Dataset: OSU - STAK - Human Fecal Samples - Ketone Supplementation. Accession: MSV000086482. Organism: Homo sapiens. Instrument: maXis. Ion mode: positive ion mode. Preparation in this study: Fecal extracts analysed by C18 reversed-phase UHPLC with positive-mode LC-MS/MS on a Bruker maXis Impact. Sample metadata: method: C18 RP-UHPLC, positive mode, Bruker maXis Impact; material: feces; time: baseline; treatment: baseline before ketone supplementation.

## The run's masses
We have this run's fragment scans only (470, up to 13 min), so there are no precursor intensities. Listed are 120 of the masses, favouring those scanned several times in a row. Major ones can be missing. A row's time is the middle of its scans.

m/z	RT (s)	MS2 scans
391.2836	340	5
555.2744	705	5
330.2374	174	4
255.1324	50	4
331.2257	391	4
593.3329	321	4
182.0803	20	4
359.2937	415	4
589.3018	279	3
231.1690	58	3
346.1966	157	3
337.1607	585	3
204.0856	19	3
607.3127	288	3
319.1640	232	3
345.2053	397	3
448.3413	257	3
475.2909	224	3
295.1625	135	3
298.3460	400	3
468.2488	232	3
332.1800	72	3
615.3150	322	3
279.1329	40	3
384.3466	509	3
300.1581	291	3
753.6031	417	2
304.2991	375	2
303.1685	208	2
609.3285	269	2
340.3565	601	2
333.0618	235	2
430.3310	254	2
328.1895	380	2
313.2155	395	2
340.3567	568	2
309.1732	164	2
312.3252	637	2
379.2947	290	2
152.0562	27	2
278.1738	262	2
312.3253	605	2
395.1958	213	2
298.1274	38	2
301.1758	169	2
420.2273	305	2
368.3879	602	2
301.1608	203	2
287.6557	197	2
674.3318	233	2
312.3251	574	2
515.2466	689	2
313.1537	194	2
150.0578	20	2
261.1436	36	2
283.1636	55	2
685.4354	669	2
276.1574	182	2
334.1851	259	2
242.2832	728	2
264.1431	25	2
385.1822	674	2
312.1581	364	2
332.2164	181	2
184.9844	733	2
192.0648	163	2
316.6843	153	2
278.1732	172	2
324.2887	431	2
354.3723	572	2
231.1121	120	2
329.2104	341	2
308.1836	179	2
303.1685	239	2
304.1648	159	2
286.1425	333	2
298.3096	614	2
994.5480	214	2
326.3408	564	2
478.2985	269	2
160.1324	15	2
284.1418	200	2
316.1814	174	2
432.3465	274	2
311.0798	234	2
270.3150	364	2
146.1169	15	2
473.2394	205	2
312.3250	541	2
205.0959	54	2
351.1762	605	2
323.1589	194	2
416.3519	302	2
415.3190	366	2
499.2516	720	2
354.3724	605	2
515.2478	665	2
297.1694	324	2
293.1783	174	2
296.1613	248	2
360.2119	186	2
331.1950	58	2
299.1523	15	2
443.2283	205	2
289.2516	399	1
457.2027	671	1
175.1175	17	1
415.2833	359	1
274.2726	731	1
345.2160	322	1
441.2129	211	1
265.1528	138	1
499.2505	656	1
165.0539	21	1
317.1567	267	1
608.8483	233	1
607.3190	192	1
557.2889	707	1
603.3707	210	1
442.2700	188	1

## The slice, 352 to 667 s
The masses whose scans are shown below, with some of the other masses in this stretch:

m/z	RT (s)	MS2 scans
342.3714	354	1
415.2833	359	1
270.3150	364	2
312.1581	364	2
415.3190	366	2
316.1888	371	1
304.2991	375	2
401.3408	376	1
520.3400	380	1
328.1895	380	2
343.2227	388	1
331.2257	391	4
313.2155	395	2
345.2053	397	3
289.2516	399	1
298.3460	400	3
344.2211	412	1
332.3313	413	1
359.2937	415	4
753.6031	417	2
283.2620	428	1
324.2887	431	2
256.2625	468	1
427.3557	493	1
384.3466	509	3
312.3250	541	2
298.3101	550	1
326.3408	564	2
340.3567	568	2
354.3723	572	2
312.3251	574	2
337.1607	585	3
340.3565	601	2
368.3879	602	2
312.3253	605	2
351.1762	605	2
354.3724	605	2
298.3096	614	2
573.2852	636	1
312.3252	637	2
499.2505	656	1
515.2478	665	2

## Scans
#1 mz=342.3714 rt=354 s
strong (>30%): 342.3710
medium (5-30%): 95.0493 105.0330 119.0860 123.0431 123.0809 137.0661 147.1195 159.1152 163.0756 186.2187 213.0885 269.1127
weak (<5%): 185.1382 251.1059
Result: Ion formula probably C22H48NO+. A better scan would help confirm this.

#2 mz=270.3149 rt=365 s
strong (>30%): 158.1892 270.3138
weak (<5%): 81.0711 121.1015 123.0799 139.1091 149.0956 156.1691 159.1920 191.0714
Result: Tentatively Dimethyldioctylammonium, CCCCCCCC[N+](C)(C)CCCCCCCC (C18H40N, [M]+). A better scan would help confirm this.
Assigned peaks:
- m/z 270.3138 C18H40N+ precursor
- m/z 158.1892 C10H24N+ (loss of C8H16)
Ranked candidates for C18H40N [M]+:
- Dimethyldioctylammonium, CCCCCCCC[N+](C)(C)CCCCCCCC: 57%
- other: 43%

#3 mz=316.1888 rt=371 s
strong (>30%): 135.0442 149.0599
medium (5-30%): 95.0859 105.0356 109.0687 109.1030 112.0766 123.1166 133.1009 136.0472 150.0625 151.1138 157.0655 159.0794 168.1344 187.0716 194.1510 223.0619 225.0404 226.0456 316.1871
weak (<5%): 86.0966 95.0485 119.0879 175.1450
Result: Ion formula probably C19H26NO3+. A better scan would help confirm this.
Assigned peaks:
- m/z 316.1871 C19H26NO3+ precursor
- m/z 159.0794 C11H11O+ (loss of C8H15NO2)
- m/z 149.0599 C9H9O2+ (loss of C10H17NO)
- m/z 135.0442 C8H7O2+ (loss of C11H19NO)
- m/z 133.1009 C10H13+ (loss of C9H13NO3)
- m/z 123.1166 C9H15+ (loss of C10H11NO3)
- m/z 95.0859 C7H11+
- m/z 95.0485 C6H7O+
- m/z 86.0966 C5H12N+

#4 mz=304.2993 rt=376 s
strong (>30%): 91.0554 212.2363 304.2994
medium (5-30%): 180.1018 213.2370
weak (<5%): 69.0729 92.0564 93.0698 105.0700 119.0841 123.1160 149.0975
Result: Ion formula C21H38N+; adduct and structure open. A better scan would help confirm this.

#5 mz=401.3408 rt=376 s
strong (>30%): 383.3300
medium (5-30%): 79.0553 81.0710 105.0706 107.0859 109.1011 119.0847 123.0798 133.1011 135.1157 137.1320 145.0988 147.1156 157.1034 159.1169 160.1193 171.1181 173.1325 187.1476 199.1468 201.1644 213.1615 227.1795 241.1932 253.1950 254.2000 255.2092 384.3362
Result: Ion formula C27H45O2+; adduct and structure open.
Assigned peaks:
- m/z 383.3300 C27H43O+ (loss of H2O)
- m/z 255.2092 C19H27+ (loss of C8H18O2)
- m/z 241.1932 C18H25+ (loss of C9H20O2)
- m/z 227.1795 C17H23+ (loss of C10H22O2)
- m/z 201.1644 C15H21+
- m/z 199.1468 C15H19+
- m/z 187.1476 C14H19+
- m/z 173.1325 C13H17+
- m/z 159.1169 C12H15+
- m/z 147.1156 C11H15+
- m/z 137.1320 C10H17+
- m/z 135.1157 C10H15+
- m/z 133.1011 C10H13+
- m/z 123.0798 C8H11O+
- m/z 119.0847 C9H11+
- m/z 109.1011 C8H13+
- m/z 107.0859 C8H11+
- m/z 105.0706 C8H9+

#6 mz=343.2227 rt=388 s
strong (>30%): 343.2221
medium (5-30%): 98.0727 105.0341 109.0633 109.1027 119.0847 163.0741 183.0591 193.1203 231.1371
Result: Tentatively Grindelic acid, CC1=CCC2C(C)(C)CCCC2(C)C12CCC(C)(CC(=O)O)O2 (C20H32O3, [M+Na]+). A better scan would help confirm this.
Assigned peaks:
- m/z 343.2221 C20H32NaO3+ precursor
- m/z 231.1371 C15H19O2+
- m/z 193.1203 C10H18NaO2+ (loss of C10H14O)
- m/z 163.0741 C10H11O2+ (loss of C10H21NaO)
- m/z 119.0847 C9H11+
- m/z 105.0341 C7H5O+
Ranked candidates for C20H32O3 [M+Na]+:
- Grindelic acid, CC1=CCC2C(C)(C)CCCC2(C)C12CCC(C)(CC(=O)O)O2: 70%
- other: 30%

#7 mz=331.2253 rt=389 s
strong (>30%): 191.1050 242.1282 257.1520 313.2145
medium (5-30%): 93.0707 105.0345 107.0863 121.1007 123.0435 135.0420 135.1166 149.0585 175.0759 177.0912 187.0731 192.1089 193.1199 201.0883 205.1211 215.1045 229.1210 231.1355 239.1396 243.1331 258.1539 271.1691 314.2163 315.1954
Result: C21H31O3+; most likely C21H30O3 as [M+H]+. No structure assigned.
Assigned peaks:
- m/z 315.1954 C20H27O3+ (loss of CH4)
- m/z 313.2145 C21H29O2+ (loss of H2O)
- m/z 271.1691 C18H23O2+ (loss of C3H8O)
- m/z 257.1520 C17H21O2+ (loss of C4H10O)
- m/z 242.1282 C16H18O2+•
- m/z 229.1210 C15H17O2+ (loss of C6H14O)
- m/z 205.1211 C13H17O2+ (loss of C8H14O)
- m/z 191.1050 C12H15O2+ (loss of C9H16O)
- m/z 177.0912 C11H13O2+ (loss of C10H18O)
- m/z 175.0759 C11H11O2+ (loss of C10H20O)
- m/z 149.0585 C9H9O2+ (loss of C12H22O)
- m/z 135.1166 C10H15+ (loss of C11H16O3)
- m/z 123.0435 C7H7O2+
- m/z 121.1007 C9H13+
Ranked candidates for C21H30O3 [M+H]+:
- 3'-Hydroxy-THC, CCC(O)CCc1cc(O)c2c(c1)OC(C)(C)C1CCC(C)=CC21: 10%
- CC1=CC2c3c(O)cc(CCCC(C)O)cc3OC(C)(C)C2CC1: 6%
- 2''-hydroxycannabidiol, C=C(C)C1CCC(C)=CC1c1c(O)cc(CC(O)CCC)cc1O: 5%
- 4''-hydroxycannabidiol, C=C(C)C1CCC(C)=CC1c1c(O)cc(CCCC(C)O)cc1O: 4%
- 3''-hydroxycannabidiol, C=C(C)C1CCC(C)=CC1c1c(O)cc(CCC(O)CC)cc1O: 4%
- other: 71%

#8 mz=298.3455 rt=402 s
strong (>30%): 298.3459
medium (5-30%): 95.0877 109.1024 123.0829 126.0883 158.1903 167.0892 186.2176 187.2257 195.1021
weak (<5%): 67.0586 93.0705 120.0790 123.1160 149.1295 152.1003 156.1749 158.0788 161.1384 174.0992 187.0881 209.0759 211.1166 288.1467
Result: Ion formula C20H44N+; adduct and structure open.

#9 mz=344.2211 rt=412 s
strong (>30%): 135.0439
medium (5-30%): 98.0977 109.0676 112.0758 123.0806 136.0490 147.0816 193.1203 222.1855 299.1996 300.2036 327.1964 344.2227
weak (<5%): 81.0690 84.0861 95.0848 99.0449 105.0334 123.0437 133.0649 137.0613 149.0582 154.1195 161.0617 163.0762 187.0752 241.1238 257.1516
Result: C21H30NO3+; most likely C21H29NO3 as [M+H]+. No structure assigned.
Assigned peaks:
- m/z 344.2227 C21H30NO3+ precursor
- m/z 327.1964 C21H27O3+ (loss of NH3)
- m/z 299.1996 C20H27O2+ (loss of CH3NO)
- m/z 222.1855 C14H24NO+ (loss of C7H6O2)
- m/z 135.0439 C8H7O2+
- m/z 123.0806 C8H11O+
- m/z 112.0758 C6H10NO+
- m/z 105.0334 C7H5O+
- m/z 95.0848 C7H11+
Ranked candidates for C21H29NO3 [M+H]+:
- Piperolein B, O=C(CCCCCCC=Cc1ccc2c(c1)OCO2)N1CCCCC1: 24%
- other: 76%

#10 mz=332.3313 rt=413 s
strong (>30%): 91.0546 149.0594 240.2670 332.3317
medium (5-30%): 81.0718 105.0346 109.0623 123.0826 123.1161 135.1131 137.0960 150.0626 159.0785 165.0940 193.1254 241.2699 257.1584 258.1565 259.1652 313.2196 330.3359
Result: By mass alone: 123.1161 C9H15+, 91.0546 C7H7+. Commonly read as 91.0546 (benzyl or tropylium), though other structures fit. No confident formula. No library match.

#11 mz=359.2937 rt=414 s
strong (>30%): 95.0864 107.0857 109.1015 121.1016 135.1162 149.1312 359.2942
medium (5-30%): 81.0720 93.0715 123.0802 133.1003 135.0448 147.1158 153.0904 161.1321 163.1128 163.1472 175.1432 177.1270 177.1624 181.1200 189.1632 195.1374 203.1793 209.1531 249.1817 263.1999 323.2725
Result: Tentatively Lithocholic acid, CC(CCC(=O)O)C1CCC2C3CCC4CC(O)CCC4(C)C3CCC12C (C24H40O3, [M+H-H2O]+).
Assigned peaks:
- m/z 359.2942 C24H39O2+ precursor
- m/z 323.2725 C24H35+ (loss of 2 H2O)
- m/z 263.1999 C17H27O2+ (loss of C7H12)
- m/z 209.1531 C13H21O2+ (loss of C11H18)
- m/z 203.1793 C15H23+ (loss of C9H16O2)
- m/z 195.1374 C12H19O2+ (loss of C12H20)
- m/z 189.1632 C14H21+ (loss of C10H18O2)
- m/z 177.1624 C13H21+ (loss of C11H18O2)
- m/z 177.1270 C12H17O+ (loss of C12H22O)
- m/z 163.1472 C12H19+ (loss of C12H20O2)
- m/z 161.1321 C12H17+ (loss of C12H22O2)
- m/z 153.0904 C9H13O2+
- m/z 149.1312 C11H17+
- m/z 147.1158 C11H15+
- m/z 135.1162 C10H15+
- m/z 133.1003 C10H13+
- m/z 123.0802 C8H11O+
- m/z 121.1016 C9H13+
- m/z 109.1015 C8H13+
- m/z 107.0857 C8H11+
Ranked candidates for C24H40O3 [M+H-H2O]+:
- Lithocholic acid, CC(CCC(=O)O)C1CCC2C3CCC4CC(O)CCC4(C)C3CCC12C: 59%
- CC(CCC(=O)O)C1CCC2C3CCC4CCCC(O)C4(C)C3CCC12C: 4%
- 7alpha-Hydroxy-5beta-cholan-24-oic Acid, CC(CCC(=O)O)C1CCC2C3C(O)CC4CCCCC4(C)C3CCC12C: 3%
- other: 34%

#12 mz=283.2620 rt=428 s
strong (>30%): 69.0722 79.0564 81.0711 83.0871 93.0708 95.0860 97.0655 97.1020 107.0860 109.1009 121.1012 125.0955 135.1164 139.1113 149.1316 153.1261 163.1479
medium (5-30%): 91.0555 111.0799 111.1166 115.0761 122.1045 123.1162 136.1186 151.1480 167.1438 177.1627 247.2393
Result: C18H35O2+; most likely C18H34O2 as [M+H]+. No structure assigned. Likely class: Fatty Acyls.
Assigned peaks:
- m/z 153.1261 C10H17O+ (loss of C8H18O)
- m/z 151.1480 C11H19+ (loss of C7H16O2)
- m/z 149.1316 C11H17+
- m/z 139.1113 C9H15O+ (loss of C9H20O)
- m/z 135.1164 C10H15+
- m/z 125.0955 C8H13O+ (loss of C10H22O)
- m/z 123.1162 C9H15+ (loss of C9H20O2)
- m/z 121.1012 C9H13+
- m/z 111.1166 C8H15+ (loss of C10H20O2)
- m/z 111.0799 C7H11O+ (loss of C11H24O)
- m/z 109.1009 C8H13+ (loss of C10H22O2)
- m/z 107.0860 C8H11+
- m/z 97.0655 C6H9O+ (loss of C12H26O)
- m/z 95.0860 C7H11+ (loss of C11H24O2)

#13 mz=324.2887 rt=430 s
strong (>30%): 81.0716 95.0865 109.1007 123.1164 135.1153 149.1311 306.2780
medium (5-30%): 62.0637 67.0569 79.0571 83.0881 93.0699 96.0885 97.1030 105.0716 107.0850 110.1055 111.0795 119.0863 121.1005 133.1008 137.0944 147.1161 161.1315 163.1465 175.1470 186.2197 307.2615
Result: C20H38NO2+; most likely C20H37NO2 as [M+H]+. No structure assigned.

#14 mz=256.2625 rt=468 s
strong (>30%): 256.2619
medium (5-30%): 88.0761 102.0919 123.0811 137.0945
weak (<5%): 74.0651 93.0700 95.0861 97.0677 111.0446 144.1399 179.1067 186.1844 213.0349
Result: C16H34NO+; most likely C16H33NO as [M+H]+. No structure assigned.

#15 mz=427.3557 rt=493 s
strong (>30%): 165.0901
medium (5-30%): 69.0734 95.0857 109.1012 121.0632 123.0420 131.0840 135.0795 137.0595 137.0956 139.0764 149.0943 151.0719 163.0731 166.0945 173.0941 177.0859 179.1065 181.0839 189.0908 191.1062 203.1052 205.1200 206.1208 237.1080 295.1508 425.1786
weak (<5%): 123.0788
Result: Ion formula probably C29H47O2+.
Assigned peaks:
- m/z 203.1052 C13H15O2+
- m/z 191.1062 C12H15O2+
- m/z 189.0908 C12H13O2+
- m/z 179.1065 C11H15O2+
- m/z 165.0901 C10H13O2+
- m/z 137.0956 C9H13O+
- m/z 137.0595 C8H9O2+
- m/z 135.0795 C9H11O+
- m/z 109.1012 C8H13+
- m/z 95.0857 C7H11+
Ranked candidates for C29H46O2 [M+H]+:
- CC(C)=CCCC(C)=CCCC(C)CCCC1(C)CCc2c(C)c(O)c(C)c(C)c2O1: 15%
- other: 85%

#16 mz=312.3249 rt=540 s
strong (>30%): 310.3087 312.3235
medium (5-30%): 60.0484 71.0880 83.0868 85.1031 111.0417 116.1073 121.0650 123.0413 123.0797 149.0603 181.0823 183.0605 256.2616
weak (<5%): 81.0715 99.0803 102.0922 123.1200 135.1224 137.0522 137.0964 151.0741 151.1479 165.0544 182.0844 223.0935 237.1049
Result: C20H42NO+; most likely C20H41NO as [M+H]+. No structure assigned.

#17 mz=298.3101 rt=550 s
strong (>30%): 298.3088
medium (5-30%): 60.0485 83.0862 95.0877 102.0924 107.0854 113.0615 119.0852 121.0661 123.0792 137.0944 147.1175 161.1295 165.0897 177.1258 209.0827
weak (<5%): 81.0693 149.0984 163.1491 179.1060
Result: Ion formula probably C19H40NO+. A better scan would help confirm this.

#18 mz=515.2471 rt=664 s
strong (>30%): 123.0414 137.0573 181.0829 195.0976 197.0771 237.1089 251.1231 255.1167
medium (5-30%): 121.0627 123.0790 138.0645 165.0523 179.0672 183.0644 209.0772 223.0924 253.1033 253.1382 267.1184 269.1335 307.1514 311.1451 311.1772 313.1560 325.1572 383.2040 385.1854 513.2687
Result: Ion formula probably C21H35N6O9+. This spectrum alone may not be enough to confirm it.
Assigned peaks:
- m/z 253.1382 C9H21N2O6+
- m/z 183.0644 C9H11O4+
- m/z 181.0829 C6H9N6O+
- m/z 179.0672 C6H7N6O+
- m/z 123.0790 C6H9N3+•
- m/z 121.0627 C6H7N3+•

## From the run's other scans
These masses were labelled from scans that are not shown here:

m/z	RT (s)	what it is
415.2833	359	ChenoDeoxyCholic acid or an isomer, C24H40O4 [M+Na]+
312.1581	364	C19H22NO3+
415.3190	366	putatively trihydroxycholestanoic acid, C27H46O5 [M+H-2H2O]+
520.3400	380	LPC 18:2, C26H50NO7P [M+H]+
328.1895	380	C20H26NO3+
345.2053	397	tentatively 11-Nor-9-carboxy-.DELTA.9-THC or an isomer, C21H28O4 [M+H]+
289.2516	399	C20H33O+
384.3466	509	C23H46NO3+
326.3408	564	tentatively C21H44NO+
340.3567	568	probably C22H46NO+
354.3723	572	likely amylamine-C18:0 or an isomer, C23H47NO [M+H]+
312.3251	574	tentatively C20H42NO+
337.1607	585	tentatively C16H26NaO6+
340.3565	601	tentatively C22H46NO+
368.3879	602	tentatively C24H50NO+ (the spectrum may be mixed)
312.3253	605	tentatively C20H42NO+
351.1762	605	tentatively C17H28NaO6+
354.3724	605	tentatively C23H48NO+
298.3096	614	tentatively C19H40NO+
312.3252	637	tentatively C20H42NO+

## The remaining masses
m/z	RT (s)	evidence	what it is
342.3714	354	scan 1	tentatively C22H48NO+
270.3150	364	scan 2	tentatively Dimethyldioctylammonium, C18H40N [M]+, usually a lab contaminant
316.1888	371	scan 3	tentatively C19H26NO3+
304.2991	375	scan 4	probably C21H38N+
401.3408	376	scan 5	C27H45O2+
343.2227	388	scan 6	tentatively Grindelic acid, C20H32O3 [M+Na]+
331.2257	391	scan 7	probably C21H30O3 [M+H]+
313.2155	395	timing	probably [M+H-H2O]+ of the molecule that gives 331.2257 (C21H30O3)
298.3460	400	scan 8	probably C20H44N+
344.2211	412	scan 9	probably C21H29NO3 [M+H]+
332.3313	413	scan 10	not assigned
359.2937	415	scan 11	tentatively Lithocholic acid, C24H40O3 [M+H-H2O]+
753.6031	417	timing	probably [2M+H]+ of the molecule that gives 359.2937 (tentatively Lithocholic acid)
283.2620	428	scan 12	probably C18H34O2 [M+H]+
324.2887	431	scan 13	probably C20H37NO2 [M+H]+
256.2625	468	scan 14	probably C16H33NO [M+H]+
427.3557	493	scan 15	tentatively C29H47O2+
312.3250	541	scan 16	probably C20H41NO [M+H]+
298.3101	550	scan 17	tentatively C19H40NO+
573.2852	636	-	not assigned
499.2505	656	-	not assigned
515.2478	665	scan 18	tentatively C21H35N6O9+

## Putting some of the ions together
- At 391 s, 2 masses probably come from one molecule, C21H30O3: 331.2257 [M+H]+ and 313.2155 [M+H-H2O]+.
- At 415 s, 2 masses probably come from one molecule, tentatively Lithocholic acid (C24H40O3): 359.2937 [M+H-H2O]+ and 753.6031 [2M+H]+.